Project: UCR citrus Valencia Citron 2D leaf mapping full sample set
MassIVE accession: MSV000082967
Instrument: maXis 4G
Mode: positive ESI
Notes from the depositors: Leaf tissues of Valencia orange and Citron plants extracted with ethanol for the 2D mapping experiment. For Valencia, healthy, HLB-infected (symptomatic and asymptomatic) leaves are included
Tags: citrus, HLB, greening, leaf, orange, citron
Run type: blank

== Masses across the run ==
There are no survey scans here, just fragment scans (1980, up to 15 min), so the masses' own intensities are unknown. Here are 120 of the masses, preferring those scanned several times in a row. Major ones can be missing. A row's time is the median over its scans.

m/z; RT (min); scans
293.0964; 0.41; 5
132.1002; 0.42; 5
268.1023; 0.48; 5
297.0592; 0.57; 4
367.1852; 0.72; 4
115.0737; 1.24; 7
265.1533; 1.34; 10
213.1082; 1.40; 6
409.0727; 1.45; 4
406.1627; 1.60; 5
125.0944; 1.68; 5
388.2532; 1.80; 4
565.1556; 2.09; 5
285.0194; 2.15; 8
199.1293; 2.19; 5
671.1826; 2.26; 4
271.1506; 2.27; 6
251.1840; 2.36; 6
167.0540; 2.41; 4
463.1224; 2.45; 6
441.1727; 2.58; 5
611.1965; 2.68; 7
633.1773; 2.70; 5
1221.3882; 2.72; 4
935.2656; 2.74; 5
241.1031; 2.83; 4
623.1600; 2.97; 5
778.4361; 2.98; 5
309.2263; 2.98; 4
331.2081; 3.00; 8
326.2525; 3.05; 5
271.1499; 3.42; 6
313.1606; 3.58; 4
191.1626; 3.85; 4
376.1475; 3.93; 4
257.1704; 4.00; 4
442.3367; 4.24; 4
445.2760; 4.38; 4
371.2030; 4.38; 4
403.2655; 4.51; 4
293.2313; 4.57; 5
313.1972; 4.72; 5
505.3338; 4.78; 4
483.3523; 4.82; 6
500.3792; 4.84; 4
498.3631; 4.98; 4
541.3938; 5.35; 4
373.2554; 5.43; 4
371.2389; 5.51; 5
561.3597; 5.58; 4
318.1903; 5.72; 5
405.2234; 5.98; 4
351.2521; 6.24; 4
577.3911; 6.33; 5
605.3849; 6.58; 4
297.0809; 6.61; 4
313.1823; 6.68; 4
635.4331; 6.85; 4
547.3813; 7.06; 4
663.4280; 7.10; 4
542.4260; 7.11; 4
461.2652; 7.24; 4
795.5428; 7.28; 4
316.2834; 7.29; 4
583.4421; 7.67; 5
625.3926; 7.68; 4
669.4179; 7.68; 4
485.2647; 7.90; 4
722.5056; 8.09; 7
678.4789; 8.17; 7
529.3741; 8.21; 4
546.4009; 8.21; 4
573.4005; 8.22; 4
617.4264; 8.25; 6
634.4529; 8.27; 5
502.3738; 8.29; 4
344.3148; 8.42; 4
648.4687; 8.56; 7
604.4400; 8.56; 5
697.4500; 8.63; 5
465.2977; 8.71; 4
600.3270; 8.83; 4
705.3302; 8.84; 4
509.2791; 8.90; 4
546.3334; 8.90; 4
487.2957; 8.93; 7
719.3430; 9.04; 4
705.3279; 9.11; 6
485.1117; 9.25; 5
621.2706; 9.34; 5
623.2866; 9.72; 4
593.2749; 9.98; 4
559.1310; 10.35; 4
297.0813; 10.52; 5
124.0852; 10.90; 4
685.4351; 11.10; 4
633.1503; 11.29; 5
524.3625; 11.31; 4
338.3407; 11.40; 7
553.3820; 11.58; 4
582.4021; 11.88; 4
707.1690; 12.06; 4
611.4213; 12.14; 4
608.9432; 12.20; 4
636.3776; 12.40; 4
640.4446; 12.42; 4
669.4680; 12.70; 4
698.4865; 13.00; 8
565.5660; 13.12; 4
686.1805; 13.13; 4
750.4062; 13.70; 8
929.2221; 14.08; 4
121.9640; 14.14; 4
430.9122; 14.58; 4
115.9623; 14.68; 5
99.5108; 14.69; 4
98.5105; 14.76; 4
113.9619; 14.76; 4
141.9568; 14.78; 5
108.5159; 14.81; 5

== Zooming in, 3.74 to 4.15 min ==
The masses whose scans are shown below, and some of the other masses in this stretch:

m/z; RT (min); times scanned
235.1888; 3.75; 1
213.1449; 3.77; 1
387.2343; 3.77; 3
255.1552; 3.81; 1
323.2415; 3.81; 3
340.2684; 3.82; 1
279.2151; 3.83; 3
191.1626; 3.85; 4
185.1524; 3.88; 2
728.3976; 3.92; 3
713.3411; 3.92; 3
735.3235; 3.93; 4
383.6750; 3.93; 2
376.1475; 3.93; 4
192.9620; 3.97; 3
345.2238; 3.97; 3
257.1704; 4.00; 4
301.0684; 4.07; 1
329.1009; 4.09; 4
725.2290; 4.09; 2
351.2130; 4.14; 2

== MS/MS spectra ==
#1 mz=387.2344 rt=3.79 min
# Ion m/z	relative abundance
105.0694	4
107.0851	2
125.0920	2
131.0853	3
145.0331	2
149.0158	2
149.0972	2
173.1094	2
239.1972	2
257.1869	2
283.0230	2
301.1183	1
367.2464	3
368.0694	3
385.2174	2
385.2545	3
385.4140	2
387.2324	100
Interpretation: By mass alone: 131.0853 C10H11+, 107.0851 C8H11+, 105.0694 C8H9+. No formula scored well. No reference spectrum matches.

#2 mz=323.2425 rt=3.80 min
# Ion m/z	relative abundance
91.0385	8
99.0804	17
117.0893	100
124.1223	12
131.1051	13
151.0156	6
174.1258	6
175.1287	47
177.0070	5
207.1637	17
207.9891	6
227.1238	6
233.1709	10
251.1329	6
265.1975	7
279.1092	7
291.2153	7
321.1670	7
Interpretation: Composition C16H35O6+; not identified further. Another ion of the same compound would help confirm this.
Peaks: m/z 291.2153 C15H31O5+; m/z 131.1051 C7H15O2+; m/z 117.0893 C6H13O2+; m/z 99.0804 C6H11O+; m/z 91.0385 C3H7O3+

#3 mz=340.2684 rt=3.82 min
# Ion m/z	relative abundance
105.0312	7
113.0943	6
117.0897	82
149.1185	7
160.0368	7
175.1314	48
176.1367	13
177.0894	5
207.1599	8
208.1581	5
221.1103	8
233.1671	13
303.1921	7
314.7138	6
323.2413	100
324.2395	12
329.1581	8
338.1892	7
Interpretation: Ion C16H38NO6+, likely [M+NH4]+ of C16H34O6; structure open.
Possible structures for C16H34O6 [M+NH4]+ (probability): COCC(C)OCC(C)OCC(C)OCC(C)OCC(C)O 0.17; COCCCOCCCOCCCOCCCOCCCO (in silico) 0.14; COC(C)COC(C)COC(C)COC(C)COC(C)CO 0.12; something else 0.57
Peaks: m/z 324.2395 C15H34NO6+; m/z 323.2413 C16H35O6+; m/z 207.1599 C10H23O4+; m/z 175.1314 C9H19O3+; m/z 117.0897 C6H13O2+

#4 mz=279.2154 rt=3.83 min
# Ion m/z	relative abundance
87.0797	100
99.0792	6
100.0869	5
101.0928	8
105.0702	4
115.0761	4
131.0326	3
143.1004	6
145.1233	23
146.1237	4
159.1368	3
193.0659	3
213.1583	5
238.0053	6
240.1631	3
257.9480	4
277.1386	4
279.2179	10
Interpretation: By mass alone: 145.1233 C8H17O2+. Candidate ion formulas, none certain: C14H31O5+ 0.37. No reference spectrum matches.

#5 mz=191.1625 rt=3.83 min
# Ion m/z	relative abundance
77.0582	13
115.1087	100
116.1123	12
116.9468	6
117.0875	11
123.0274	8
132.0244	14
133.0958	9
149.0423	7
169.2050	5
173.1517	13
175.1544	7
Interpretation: Composition C10H23O3+; not identified further. A better scan would help confirm this. Much of the strong signal is not assigned to this ion.

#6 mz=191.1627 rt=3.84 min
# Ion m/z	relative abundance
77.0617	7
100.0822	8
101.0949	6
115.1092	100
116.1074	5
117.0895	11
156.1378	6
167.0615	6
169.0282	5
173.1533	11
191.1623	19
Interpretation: Composition C10H23O3+; not identified further. A better scan would help confirm this. Much of the strong signal is not assigned to this ion.

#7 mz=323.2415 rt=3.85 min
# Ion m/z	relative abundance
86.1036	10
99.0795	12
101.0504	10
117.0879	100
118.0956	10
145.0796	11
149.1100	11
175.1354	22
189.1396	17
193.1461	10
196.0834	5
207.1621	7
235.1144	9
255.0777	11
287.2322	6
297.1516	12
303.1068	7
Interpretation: Comes out with scan 3, and the two masses fit one molecule, C16H34O6, as [M+NH4]+ there and [M+H]+ here. So this ion is probably C16H35O6+.

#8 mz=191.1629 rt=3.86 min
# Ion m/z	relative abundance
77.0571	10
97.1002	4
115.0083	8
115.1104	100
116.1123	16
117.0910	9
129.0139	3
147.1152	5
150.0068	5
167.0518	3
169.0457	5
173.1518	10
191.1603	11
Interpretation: Ion C10H23O3+, likely [M+H]+ of C10H22O3; structure open. Likely class: Organooxygen compounds. A better scan would help confirm this.
Possible structures for C10H22O3 [M+H]+ (probability): 1-(1-butoxypropan-2-yloxy)propan-2-ol, CCCCOCC(C)OCC(C)O 0.12; something else 0.88
Peaks: m/z 173.1518 C10H21O2+; m/z 117.0910 C6H13O2+; m/z 115.1104 C7H15O+; m/z 97.1002 C7H13+

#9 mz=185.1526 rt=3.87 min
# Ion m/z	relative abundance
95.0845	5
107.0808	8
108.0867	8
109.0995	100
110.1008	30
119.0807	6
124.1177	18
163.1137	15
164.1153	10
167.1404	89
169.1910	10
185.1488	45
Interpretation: Ion formula probably C11H21O2+. The call may need more than this one scan.

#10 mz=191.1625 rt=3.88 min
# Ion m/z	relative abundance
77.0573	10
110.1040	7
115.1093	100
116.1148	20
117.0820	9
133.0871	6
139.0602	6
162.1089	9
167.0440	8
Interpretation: Composition C10H23O3+; not identified further. A better scan would help confirm this. Much of the strong signal is not assigned to this ion.

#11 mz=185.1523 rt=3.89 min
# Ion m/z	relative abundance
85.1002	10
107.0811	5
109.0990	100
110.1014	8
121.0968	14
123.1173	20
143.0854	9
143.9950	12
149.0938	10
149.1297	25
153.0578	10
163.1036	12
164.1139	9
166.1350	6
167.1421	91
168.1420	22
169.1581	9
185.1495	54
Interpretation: Mass differences fit H2O to 167.1421, 2 H2O to 149.1297. By mass alone: 123.1173 C9H15+, 85.1002 C6H13+. No formula scored well. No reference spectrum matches.

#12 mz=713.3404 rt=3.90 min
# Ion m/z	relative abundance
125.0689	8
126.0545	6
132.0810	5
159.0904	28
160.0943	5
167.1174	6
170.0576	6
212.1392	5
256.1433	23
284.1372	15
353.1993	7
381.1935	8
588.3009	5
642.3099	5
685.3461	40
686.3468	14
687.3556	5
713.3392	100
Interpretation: Ion C37H45N8O7+, likely [M+H]+ of C37H44N8O7; structure open.
Possible structures for C37H44N8O7 [M+H]+ (probability): CC1NC(=O)CNC(=O)CNC(=O)C(Cc2ccccc2)NC(=O)C(Cc2c[nH]c3ccccc23)NC(=O)C2CCCN2C(=O)C2CCCN2C1=O (in silico) 0.21; something else 0.79
Peaks: m/z 713.3392 C37H45N8O7+ precursor; m/z 685.3461 C36H45N8O6+; m/z 256.1433 C15H18N3O+; m/z 212.1392 C10H18N3O2+; m/z 167.1174 C9H15N2O+; m/z 159.0904 C10H11N2+; m/z 132.0810 C9H10N+; m/z 126.0545 C6H8NO2+

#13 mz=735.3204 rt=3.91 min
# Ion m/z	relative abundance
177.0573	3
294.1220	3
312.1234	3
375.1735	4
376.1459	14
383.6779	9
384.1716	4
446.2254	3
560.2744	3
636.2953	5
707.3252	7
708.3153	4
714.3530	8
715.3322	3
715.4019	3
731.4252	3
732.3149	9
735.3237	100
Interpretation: Elutes with scan 12, and together they fit one molecule, C37H44N8O7, as [M+H]+ there and [M+Na]+ here. That would make the ion C37H44N8NaO7+.
Peaks: m/z 735.3237 C37H44N8NaO7+ precursor; m/z 708.3153 C36H43N7NaO7+; m/z 707.3252 C36H44N8NaO6+; m/z 636.2953 C35H38N7O5+

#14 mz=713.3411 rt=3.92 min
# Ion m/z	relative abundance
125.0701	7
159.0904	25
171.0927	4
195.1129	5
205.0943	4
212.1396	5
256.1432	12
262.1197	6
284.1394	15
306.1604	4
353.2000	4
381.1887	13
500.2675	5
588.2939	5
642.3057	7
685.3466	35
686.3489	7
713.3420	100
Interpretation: Ion C37H45N8O7+, likely [M+H]+ of C37H44N8O7; structure open.
Possible structures for C37H44N8O7 [M+H]+ (probability): CC1NC(=O)CNC(=O)CNC(=O)C(Cc2ccccc2)NC(=O)C(Cc2c[nH]c3ccccc23)NC(=O)C2CCCN2C(=O)C2CCCN2C1=O (in silico) 0.21; something else 0.79
Peaks: m/z 713.3420 C37H45N8O7+ precursor; m/z 685.3466 C36H45N8O6+; m/z 642.3057 C34H40N7O6+; m/z 306.1604 C19H20N3O+; m/z 284.1394 C16H18N3O2+; m/z 256.1432 C15H18N3O+; m/z 212.1396 C10H18N3O2+; m/z 195.1129 C10H15N2O2+; m/z 159.0904 C10H11N2+; m/z 125.0701 C6H9N2O+

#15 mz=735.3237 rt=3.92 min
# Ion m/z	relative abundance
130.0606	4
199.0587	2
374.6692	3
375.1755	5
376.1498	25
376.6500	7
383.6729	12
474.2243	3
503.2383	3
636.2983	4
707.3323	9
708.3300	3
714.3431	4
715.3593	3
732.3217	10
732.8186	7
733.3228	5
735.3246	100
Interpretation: Comes out with scan 12, and together they fit one molecule, C37H44N8O7, as [M+H]+ there and [M+Na]+ here. The ion is then C37H44N8NaO7+.

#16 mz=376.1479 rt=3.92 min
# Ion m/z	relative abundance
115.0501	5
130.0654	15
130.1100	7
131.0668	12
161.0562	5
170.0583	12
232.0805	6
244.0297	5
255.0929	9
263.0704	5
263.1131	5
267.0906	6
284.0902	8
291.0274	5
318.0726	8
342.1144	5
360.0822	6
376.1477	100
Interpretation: By mass alone: 130.0654 C9H8N+. No formula scored well. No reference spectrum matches.

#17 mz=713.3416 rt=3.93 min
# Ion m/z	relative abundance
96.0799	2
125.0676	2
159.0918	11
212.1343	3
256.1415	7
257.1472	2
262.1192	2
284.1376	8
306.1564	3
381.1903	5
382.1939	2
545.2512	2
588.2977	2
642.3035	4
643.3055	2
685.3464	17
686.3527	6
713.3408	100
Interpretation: Ion C37H45N8O7+, likely [M+H]+ of C37H44N8O7; structure open.
Possible structures for C37H44N8O7 [M+H]+ (probability): CC1NC(=O)CNC(=O)CNC(=O)C(Cc2ccccc2)NC(=O)C(Cc2c[nH]c3ccccc23)NC(=O)C2CCCN2C(=O)C2CCCN2C1=O (in silico) 0.21; something else 0.79
Peaks: m/z 713.3408 C37H45N8O7+ precursor; m/z 685.3464 C36H45N8O6+; m/z 642.3035 C34H40N7O6+; m/z 284.1376 C16H18N3O2+; m/z 212.1343 C5H18N5O4+; m/z 159.0918 C10H11N2+; m/z 96.0799 C6H10N+

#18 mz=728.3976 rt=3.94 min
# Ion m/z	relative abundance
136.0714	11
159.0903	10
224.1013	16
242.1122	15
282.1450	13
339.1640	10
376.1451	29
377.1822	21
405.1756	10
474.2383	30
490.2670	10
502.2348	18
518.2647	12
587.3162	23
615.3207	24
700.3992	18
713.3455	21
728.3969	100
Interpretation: Ion formula probably C36H54N7O9+.
Possible structures for C36H53N7O9 [M+H]+ (probability): CC(C)CC1NC(=O)C(Cc2ccc(O)cc2)NC(=O)CNC(=O)C(CO)NC(=O)C2CCCN2C(=O)C2CCCN2C(=O)C(CC(C)C)NC1=O 0.20; Citrusin III, CC(C)CC1NC(=O)C2CCCN2C(=O)C(CO)NC(=O)CNC(=O)C(Cc2ccc(O)cc2)NC(=O)C2CCCN2C(=O)C(CC(C)C)NC1=O 0.06; something else 0.74
Peaks: m/z 728.3969 C36H54N7O9+ precursor; m/z 700.3992 C35H54N7O8+; m/z 405.1756 C19H25N4O6+; m/z 224.1013 C10H14N3O3+; m/z 159.0903 C10H11N2+; m/z 136.0714 C3H10N3O3+

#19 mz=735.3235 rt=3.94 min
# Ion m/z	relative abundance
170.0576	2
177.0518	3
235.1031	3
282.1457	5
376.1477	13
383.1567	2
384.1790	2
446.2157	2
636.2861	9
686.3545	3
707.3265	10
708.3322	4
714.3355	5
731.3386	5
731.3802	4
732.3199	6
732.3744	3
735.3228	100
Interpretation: Elutes with scan 12, and the two masses fit one molecule, C37H44N8O7, as [M+H]+ there and [M+Na]+ here. That would make the ion C37H44N8NaO7+.
Peaks: m/z 735.3228 C37H44N8NaO7+ precursor; m/z 707.3265 C36H44N8NaO6+; m/z 170.0576 C9H9NNaO+

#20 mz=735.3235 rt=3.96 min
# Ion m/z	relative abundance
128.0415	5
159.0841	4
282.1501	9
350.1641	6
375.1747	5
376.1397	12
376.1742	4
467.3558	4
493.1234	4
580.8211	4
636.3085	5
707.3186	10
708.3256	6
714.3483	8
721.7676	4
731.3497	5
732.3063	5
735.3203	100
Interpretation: Appears at about the same time as scan 12, and the two masses fit one molecule, C37H44N8O7, as [M+H]+ there and [M+Na]+ here. That would make the ion C37H44N8NaO7+.

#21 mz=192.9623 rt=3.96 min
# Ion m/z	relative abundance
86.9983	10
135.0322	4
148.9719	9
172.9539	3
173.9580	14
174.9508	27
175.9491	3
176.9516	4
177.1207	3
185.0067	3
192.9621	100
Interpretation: Reads as inorganic or metal-containing ion.

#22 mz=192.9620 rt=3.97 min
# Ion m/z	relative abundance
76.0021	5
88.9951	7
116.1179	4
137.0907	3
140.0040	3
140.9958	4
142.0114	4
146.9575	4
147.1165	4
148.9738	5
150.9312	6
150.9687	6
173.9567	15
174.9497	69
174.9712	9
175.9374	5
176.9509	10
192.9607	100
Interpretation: Reads as inorganic or metal-containing ion. A better scan would help confirm this.

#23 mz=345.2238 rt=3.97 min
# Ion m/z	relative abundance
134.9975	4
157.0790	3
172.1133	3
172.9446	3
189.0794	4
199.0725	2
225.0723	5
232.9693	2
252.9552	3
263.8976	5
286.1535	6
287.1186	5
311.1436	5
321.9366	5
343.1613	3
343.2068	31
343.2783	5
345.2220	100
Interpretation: Ion formula probably C16H34NaO6+. Another ion of the same compound would help confirm this.

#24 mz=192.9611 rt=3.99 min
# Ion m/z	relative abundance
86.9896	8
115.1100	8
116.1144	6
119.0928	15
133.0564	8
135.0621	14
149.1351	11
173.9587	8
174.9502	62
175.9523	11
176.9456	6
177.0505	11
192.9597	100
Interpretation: Reads as inorganic or metal-containing ion. A better scan would help confirm this.

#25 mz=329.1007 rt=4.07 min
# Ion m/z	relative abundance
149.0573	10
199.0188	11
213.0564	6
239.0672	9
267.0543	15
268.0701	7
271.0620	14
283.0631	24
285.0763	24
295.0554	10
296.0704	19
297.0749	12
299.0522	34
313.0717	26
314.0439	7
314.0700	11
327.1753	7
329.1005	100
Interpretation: Ion C18H17O6+, likely [M+H]+ of C18H16O6; structure open.

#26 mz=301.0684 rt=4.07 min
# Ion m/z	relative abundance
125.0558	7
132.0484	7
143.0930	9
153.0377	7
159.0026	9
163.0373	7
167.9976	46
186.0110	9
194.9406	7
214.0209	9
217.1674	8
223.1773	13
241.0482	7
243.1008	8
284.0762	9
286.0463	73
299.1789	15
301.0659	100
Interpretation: Ion formula probably C14H14NaO6+.

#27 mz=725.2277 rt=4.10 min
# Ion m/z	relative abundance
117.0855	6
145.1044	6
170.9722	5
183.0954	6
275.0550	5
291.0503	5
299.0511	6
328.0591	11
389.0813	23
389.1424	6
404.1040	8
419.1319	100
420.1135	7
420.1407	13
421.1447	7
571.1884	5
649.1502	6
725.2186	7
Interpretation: Ion C33H41O18+, likely [M+H]+ of C33H40O18; structure open.
Possible structures for C33H40O18 [M+H]+ (probability): Natsudaidain 3-(4-O-3-hydroxy-3-methylglutaroylglucoside), COc1ccc(-c2oc3c(OC)c(OC)c(OC)c(OC)c3c(=O)c2OC2OC(CO)C(OC(=O)CC(C)(O)CC(=O)O)C(O)C2O)cc1OC 0.15; COc1ccc(-c2oc3c(OC)c(OC)c(OC)c(OC)c3c(=O)c2OC2OC(COC(=O)CC(C)(O)CC(=O)O)C(O)C(O)C2O)cc1OC 0.12; something else 0.73
Peaks: m/z 725.2186 C33H41O18+ precursor; m/z 571.1884 C22H35O17+; m/z 421.1447 C21H25O9+; m/z 419.1319 C21H23O9+; m/z 389.1424 C17H25O10+; m/z 291.0503 C14H11O7+; m/z 275.0550 C14H11O6+

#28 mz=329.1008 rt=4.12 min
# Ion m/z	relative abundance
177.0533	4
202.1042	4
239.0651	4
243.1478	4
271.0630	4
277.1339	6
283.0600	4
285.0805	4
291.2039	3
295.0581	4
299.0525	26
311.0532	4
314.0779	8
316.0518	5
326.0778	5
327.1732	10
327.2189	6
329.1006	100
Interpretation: Ion C18H17O6+, likely [M+H]+ of C18H16O6; structure open.

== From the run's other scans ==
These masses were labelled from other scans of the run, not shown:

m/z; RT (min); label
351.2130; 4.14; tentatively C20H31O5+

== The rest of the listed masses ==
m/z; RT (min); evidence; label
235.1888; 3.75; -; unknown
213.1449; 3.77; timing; probably [M+Na]+ of the molecule that gives 191.1626 (C10H22O3)
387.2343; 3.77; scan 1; unknown
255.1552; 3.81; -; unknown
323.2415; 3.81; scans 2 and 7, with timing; probably [M+H]+ of the molecule that gives 340.2684 (C16H34O6)
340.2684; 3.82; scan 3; probably C16H34O6 [M+NH4]+
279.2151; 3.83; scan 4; unknown
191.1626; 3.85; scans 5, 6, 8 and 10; probably C10H22O3 [M+H]+
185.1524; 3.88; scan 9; tentatively C11H21O2+
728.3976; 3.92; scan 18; tentatively C36H54N7O9+
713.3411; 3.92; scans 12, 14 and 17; probably C37H44N8O7 [M+H]+
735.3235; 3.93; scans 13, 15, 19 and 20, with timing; probably [M+Na]+ of the molecule that gives 713.3411 (C37H44N8O7)
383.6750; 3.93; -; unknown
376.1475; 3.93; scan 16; unknown
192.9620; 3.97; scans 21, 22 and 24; probably an inorganic or metal-containing ion
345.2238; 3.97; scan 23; tentatively C16H34NaO6+
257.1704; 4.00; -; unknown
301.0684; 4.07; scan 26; tentatively C14H14NaO6+
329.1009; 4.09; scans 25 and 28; probably C18H16O6 [M+H]+
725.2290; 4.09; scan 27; probably C33H40O18 [M+H]+

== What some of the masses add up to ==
- At 3.82 min, 2 masses probably come from one molecule, C16H34O6: 340.2684 [M+NH4]+ and 323.2415 [M+H]+.
- At 3.85 min, 2 masses probably come from one molecule, C10H22O3: 191.1626 [M+H]+ and 213.1449 [M+Na]+.
- At 3.92 min, 2 masses probably come from one molecule, C37H44N8O7: 713.3411 [M+H]+ and 735.3235 [M+Na]+.